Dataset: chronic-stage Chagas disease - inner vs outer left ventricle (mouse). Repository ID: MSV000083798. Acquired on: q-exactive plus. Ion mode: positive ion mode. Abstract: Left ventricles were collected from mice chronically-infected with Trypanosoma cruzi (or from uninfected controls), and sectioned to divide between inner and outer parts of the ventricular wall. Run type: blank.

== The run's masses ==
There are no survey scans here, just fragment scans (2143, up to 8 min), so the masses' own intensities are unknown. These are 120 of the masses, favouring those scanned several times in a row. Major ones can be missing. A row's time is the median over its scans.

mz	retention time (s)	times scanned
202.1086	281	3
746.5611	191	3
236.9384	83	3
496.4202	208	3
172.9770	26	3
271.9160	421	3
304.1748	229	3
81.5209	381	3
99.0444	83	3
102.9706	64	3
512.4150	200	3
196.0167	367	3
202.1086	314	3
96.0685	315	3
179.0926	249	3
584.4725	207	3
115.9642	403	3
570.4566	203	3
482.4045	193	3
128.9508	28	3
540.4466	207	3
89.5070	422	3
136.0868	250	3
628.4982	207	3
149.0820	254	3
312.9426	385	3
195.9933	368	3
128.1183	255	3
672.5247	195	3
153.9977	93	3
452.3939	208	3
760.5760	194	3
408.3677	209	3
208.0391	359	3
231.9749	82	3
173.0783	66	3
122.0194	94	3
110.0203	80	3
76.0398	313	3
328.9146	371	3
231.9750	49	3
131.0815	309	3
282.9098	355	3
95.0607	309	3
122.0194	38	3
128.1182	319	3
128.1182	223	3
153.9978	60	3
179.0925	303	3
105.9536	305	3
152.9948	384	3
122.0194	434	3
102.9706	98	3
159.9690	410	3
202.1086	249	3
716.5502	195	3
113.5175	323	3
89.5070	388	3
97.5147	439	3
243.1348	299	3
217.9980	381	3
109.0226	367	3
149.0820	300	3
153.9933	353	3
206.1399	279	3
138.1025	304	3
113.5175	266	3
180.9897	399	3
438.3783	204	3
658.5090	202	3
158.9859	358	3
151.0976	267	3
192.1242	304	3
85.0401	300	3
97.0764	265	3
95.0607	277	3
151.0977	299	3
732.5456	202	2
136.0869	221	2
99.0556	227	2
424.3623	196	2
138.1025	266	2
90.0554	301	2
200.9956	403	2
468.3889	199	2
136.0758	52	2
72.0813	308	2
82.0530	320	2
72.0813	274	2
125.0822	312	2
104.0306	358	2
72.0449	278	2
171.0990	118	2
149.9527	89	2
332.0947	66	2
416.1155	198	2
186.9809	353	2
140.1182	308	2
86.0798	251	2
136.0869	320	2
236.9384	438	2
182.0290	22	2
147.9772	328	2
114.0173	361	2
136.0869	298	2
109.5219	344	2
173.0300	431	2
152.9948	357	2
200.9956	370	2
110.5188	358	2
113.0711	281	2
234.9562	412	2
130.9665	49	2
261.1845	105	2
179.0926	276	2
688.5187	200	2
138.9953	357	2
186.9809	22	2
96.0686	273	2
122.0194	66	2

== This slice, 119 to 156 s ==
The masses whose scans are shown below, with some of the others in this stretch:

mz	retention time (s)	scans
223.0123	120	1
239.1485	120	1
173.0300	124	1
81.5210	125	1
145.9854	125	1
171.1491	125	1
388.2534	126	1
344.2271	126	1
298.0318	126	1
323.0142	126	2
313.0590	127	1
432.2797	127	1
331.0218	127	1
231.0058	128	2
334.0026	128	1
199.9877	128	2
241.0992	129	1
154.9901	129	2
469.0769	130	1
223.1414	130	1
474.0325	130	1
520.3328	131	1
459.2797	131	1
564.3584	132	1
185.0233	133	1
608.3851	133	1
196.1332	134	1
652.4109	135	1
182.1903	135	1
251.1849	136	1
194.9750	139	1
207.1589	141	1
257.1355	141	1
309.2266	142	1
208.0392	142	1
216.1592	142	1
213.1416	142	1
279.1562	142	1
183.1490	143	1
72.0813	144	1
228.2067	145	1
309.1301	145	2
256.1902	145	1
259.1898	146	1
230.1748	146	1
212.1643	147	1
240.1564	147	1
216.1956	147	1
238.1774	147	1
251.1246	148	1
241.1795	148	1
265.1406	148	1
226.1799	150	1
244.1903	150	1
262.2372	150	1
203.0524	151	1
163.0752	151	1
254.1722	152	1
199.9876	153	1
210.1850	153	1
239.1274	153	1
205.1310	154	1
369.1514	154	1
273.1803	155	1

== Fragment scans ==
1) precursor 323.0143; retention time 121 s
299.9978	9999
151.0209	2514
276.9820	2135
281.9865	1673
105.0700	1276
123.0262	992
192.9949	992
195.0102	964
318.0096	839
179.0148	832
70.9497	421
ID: Likely iron adduct ion: FeC12H15N2O3S+. (p = 0.56)

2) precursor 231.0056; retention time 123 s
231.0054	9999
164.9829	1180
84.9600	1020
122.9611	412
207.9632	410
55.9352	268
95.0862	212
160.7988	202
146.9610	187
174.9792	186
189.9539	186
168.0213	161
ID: Likely inorganic or metal-containing ion. (p = 0.65)

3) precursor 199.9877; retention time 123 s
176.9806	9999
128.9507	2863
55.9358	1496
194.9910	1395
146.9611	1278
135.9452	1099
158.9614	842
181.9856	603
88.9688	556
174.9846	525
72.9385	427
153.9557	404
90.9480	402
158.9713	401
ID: Likely inorganic or metal-containing ion. (p = 0.80)

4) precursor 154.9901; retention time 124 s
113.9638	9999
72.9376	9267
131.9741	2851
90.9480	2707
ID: Likely inorganic or metal-containing ion. (p = 0.80)

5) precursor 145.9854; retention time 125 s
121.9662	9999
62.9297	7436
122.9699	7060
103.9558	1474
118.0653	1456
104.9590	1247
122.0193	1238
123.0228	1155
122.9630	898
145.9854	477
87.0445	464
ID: Likely inorganic or metal-containing ion. (p = 0.80)

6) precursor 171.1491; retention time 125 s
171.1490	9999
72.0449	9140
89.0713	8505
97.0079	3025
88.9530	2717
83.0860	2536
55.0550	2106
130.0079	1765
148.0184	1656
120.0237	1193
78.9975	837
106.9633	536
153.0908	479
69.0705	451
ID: Likely formula C9H18N2O ([M+H]+, ion C9H19N2O+). (p = 0.90).
Peaks:
55.0550 C4H7+ loss of C5H12N2O
69.0705 C5H9+ loss of C4H10N2O
72.0449 C3H6NO+ loss of C6H13N
83.0860 C6H11+ loss of C3H8N2O
89.0713 C3H9N2O+ loss of C6H10
171.1490 precursor
Chance of each structure for C9H18N2O [M+H]+:
0.48 3-Cyclohexyl-1,1-dimethylurea, CN(C)C(=O)NC1CCCCC1
0.52 not listed

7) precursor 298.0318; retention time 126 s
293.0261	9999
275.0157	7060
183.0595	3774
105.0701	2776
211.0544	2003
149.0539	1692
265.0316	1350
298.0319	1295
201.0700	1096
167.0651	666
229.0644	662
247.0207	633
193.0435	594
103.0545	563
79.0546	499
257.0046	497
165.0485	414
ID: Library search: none. No formula scored well. By mass alone: 103.0545 C8H7+.

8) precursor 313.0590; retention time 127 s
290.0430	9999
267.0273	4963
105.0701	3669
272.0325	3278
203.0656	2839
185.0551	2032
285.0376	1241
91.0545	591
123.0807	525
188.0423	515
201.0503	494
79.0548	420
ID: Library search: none. No formula scored well. By mass alone: 123.0807 C8H11O+, 105.0701 C8H9+, 91.0545 C7H7+.

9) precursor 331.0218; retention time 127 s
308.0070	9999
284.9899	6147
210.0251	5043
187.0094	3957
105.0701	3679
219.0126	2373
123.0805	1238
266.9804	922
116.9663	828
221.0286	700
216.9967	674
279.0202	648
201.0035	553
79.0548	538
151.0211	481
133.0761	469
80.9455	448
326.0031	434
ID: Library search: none. No formula scored well. By mass alone: 105.0701 C8H9+, 79.0548 C6H7+.

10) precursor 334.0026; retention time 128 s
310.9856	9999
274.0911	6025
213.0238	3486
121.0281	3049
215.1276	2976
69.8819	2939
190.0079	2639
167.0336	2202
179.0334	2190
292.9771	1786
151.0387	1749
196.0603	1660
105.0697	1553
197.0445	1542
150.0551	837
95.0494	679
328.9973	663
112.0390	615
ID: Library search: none. No formula scored well. By mass alone: 112.0390 C5H6NO2+, 105.0697 C8H9+, 95.0494 C6H7O+.

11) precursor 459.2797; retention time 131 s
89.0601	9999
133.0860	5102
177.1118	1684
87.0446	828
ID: Likely decaethylene glycol, OCCOCCOCCOCCOCCOCCOCCOCCOCCOCCO or a close isomer (C20H42O11, [M+H]+). (p = 0.88). Likely class: Organooxygen compounds.
Peaks:
87.0446 C4H7O2+
89.0601 C4H9O2+
133.0860 C6H13O3+
177.1118 C8H17O4+
Chance of each structure for C20H42O11 [M+H]+:
0.46 decaethylene glycol, OCCOCCOCCOCCOCCOCCOCCOCCOCCOCCO
0.54 not listed

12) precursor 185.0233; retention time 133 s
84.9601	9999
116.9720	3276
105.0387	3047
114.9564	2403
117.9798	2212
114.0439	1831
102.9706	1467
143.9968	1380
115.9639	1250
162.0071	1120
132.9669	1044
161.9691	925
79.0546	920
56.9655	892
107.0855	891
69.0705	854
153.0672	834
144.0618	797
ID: Likely inorganic or metal-containing ion. (p = 0.80)

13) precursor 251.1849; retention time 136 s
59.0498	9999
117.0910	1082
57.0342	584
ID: [M+H]+ of C12H26O5; best candidate, uncertain: Tetrapropylene glycol, CC(O)COC(C)COC(C)COC(C)CO. (p = 0.53). Likely class: Organooxygen compounds.
Peaks:
57.0342 C3H5O+
59.0498 C3H7O+ loss of C9H20O4
117.0910 C6H13O2+ loss of C6H14O3
Chance of each structure for C12H26O5 [M+H]+:
0.53 Tetrapropylene glycol, CC(O)COC(C)COC(C)COC(C)CO
0.07 CC(O)COCC(C)OC(C)COCC(C)O
0.06 1-[2-[2-(2-hydroxypropoxy)propoxy]propoxy]propan-2-ol, CC(O)COCC(C)OCC(C)OCC(C)O
0.04 3-[3-[3-(3-hydroxypropoxy)propoxy]propoxy]propan-1-ol, OCCCOCCCOCCCOCCCO
0.30 not listed

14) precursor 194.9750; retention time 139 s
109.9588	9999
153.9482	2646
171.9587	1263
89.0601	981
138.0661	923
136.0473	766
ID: Likely inorganic or metal-containing ion. This scan alone may not settle the call. (p = 0.78)

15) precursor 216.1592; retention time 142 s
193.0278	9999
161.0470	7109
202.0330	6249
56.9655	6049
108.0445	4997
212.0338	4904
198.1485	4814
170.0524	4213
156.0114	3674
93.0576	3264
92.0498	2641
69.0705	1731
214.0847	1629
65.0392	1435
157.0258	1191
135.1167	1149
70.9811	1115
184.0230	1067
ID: Likely formula C11H21NO3 ([M+H]+, ion C11H22NO3+). Much of the strong signal is not assigned to this ion.

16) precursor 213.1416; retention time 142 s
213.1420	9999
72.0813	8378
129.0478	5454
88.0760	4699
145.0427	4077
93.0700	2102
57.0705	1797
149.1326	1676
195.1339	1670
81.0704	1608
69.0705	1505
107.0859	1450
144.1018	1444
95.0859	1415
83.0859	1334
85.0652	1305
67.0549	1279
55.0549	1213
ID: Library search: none. No formula scored well. By mass alone: 149.1326 C11H17+, 107.0859 C8H11+, 95.0859 C7H11+, 93.0700 C7H9+, 83.0859 C6H11+, 81.0704 C6H9+, 72.0813 C4H10N+, 69.0705 C5H9+, 67.0549 C5H7+, 57.0705 C4H9+, 55.0549 C4H7+.

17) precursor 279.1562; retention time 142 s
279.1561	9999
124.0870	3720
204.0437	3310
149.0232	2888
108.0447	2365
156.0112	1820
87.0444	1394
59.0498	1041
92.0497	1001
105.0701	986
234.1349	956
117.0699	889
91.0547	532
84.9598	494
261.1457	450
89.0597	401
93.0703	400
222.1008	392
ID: Ion formula probably C14H24NaO4+. The call may need more than this one scan.

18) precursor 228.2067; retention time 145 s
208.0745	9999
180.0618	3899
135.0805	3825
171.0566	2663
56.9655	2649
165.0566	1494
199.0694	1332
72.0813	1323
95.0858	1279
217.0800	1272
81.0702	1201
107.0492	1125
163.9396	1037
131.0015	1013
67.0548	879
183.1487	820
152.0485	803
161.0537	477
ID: Ion formula probably C12H26N3O+. The call may need more than this one scan. Much of the strong signal is not assigned to this ion.

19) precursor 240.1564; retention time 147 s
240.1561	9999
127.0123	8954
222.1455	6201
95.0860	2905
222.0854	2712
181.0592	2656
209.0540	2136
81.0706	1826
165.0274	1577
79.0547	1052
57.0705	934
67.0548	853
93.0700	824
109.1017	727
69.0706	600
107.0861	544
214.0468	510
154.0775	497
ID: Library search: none. No formula scored well. Mass differences fit H2O to 222.1455. By mass alone: 69.0706 C5H9+, 57.0705 C4H9+.

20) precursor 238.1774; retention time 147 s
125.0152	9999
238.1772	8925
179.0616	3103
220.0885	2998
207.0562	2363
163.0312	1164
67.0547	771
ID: Composition C12H25NNaO2+; not identified further. Another ion of the same compound would help confirm this. Much of the strong signal is not assigned to this ion.

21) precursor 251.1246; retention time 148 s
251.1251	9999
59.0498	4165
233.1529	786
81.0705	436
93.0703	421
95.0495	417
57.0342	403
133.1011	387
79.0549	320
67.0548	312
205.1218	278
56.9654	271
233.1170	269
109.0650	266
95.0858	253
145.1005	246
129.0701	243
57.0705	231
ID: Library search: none. Ranked ion formulas (unconfirmed): C9H19N2O6+, score 0.09; C10H23N2OS2+, score 0.09. By mass alone: 109.0650 C7H9O+, 95.0858 C7H11+, 95.0495 C6H7O+, 93.0703 C7H9+, 81.0705 C6H9+, 79.0549 C6H7+, 67.0548 C5H7+, 59.0498 C3H7O+, 57.0705 C4H9+, 57.0342 C3H5O+.

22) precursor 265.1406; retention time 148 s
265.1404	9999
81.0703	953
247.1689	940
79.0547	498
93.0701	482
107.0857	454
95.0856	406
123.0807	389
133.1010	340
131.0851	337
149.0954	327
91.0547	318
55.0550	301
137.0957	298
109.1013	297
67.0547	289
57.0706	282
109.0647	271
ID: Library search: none. No formula scored well. By mass alone: 123.0807 C8H11O+, 109.1013 C8H13+, 107.0857 C8H11+, 95.0856 C7H11+, 93.0701 C7H9+, 81.0703 C6H9+, 79.0547 C6H7+, 67.0547 C5H7+, 57.0706 C4H9+, 55.0550 C4H7+.

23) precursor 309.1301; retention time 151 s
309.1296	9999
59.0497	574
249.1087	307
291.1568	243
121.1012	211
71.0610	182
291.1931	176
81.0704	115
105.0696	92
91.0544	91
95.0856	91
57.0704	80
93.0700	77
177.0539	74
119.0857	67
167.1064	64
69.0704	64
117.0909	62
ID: Ion formula probably C14H22NaO6+. (p = 0.60).
Peaks:
57.0704 C4H9+
59.0497 C3H7O+
69.0704 C5H9+
81.0704 C6H9+
91.0544 C7H7+
93.0700 C7H9+
95.0856 C7H11+
105.0696 C8H9+
117.0909 C6H13O2+ loss of C8H9NaO4
119.0857 C9H11+ loss of C5H11NaO6
121.1012 C9H13+ loss of C5H9NaO6
167.1064 C10H15O2+ loss of C4H7NaO4
309.1296 precursor

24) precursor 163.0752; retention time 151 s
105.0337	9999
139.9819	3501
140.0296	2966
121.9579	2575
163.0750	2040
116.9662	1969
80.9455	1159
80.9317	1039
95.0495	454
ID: Composition C10H11O2+; not identified further.

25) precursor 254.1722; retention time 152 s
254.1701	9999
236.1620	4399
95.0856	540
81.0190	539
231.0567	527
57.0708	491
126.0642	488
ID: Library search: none. Ranked ion formulas (unconfirmed): C12H25NNaO3+, score 0.31. Mass differences fit H2O to 236.1620. By mass alone: 57.0708 C4H9+.

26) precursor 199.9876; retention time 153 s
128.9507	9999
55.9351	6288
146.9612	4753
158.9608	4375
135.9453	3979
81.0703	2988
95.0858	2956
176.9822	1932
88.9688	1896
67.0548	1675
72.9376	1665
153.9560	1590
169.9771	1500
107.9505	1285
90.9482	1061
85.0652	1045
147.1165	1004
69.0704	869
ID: Likely inorganic or metal-containing ion. (p = 0.80)

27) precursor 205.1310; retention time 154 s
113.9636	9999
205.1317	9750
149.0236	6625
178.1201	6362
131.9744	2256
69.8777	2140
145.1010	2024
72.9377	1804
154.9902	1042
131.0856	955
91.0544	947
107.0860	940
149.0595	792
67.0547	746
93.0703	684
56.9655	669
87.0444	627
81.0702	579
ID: Ion formula probably C10H18N2NaO+. This scan alone may not settle the call. Much of the strong signal is not assigned to this ion.

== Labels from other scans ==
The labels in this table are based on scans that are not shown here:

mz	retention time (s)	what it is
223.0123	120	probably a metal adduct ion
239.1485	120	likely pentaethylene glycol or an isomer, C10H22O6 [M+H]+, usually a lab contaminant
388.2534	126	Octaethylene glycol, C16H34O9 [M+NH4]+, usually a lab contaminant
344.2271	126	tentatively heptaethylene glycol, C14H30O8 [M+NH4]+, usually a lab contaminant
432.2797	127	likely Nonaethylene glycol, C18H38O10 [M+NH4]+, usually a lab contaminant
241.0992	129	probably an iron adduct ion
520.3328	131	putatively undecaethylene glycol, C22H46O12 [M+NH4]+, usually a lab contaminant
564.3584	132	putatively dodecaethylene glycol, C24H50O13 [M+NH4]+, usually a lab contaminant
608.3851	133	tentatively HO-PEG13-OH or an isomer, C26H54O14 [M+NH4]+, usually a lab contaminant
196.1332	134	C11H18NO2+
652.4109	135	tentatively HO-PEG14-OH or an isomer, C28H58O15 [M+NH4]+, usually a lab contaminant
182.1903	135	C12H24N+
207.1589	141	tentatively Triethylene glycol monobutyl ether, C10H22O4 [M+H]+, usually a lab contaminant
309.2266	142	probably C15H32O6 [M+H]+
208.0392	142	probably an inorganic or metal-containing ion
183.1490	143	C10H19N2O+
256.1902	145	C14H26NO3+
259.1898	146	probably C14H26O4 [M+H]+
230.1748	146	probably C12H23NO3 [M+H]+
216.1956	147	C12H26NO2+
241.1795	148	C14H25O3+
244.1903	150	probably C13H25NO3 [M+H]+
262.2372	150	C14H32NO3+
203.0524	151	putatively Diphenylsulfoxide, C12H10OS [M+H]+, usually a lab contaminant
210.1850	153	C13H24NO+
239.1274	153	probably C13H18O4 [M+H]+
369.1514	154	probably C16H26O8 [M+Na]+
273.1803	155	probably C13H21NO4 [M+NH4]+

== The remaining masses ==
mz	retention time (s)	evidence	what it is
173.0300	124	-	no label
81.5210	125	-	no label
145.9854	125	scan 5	probably an inorganic or metal-containing ion
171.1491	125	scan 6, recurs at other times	probably C9H18N2O [M+H]+ (perhaps background, or a peak's tail)
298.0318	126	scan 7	no label
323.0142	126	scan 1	probably an iron adduct ion
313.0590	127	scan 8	no label
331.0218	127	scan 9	no label
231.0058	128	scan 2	probably an inorganic or metal-containing ion
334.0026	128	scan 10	no label
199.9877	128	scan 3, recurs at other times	probably an inorganic or metal-containing ion (perhaps background, or a peak's tail)
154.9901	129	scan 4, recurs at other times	probably an inorganic or metal-containing ion (perhaps background, or a peak's tail)
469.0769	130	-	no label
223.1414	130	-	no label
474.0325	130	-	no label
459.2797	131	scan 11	likely decaethylene glycol or an isomer, C20H42O11 [M+H]+, usually a lab contaminant
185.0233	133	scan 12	probably an inorganic or metal-containing ion
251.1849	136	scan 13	tentatively Tetrapropylene glycol, C12H26O5 [M+H]+, usually a lab contaminant
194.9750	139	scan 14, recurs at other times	probably an inorganic or metal-containing ion (perhaps background, or a peak's tail)
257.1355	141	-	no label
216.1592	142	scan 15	probably C11H21NO3 [M+H]+ (the spectrum may be mixed)
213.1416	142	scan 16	no label
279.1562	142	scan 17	tentatively C14H24NaO4+
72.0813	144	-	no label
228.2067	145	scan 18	tentatively C12H26N3O+ (the spectrum may be mixed)
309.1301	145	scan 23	tentatively C14H22NaO6+
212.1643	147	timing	probably [M+H-H2O]+ of the molecule that gives 230.1748 (C12H23NO3)
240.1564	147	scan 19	no label
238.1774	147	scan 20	probably C12H25NNaO2+ (the spectrum may be mixed)
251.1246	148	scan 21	no label
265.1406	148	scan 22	no label
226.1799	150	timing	probably [M+H-H2O]+ of the molecule that gives 244.1903 (C13H25NO3)
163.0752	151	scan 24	probably C10H11O2+
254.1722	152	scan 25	no label
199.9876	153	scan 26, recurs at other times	probably an inorganic or metal-containing ion (perhaps background, or a peak's tail)
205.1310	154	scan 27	tentatively C10H18N2NaO+ (the spectrum may be mixed)

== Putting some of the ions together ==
- At 146 s, 2 masses probably come from one molecule, C12H23NO3: 230.1748 [M+H]+ and 212.1643 [M+H-H2O]+.
- At 150 s, 2 masses probably come from one molecule, C13H25NO3: 244.1903 [M+H]+ and 226.1799 [M+H-H2O]+.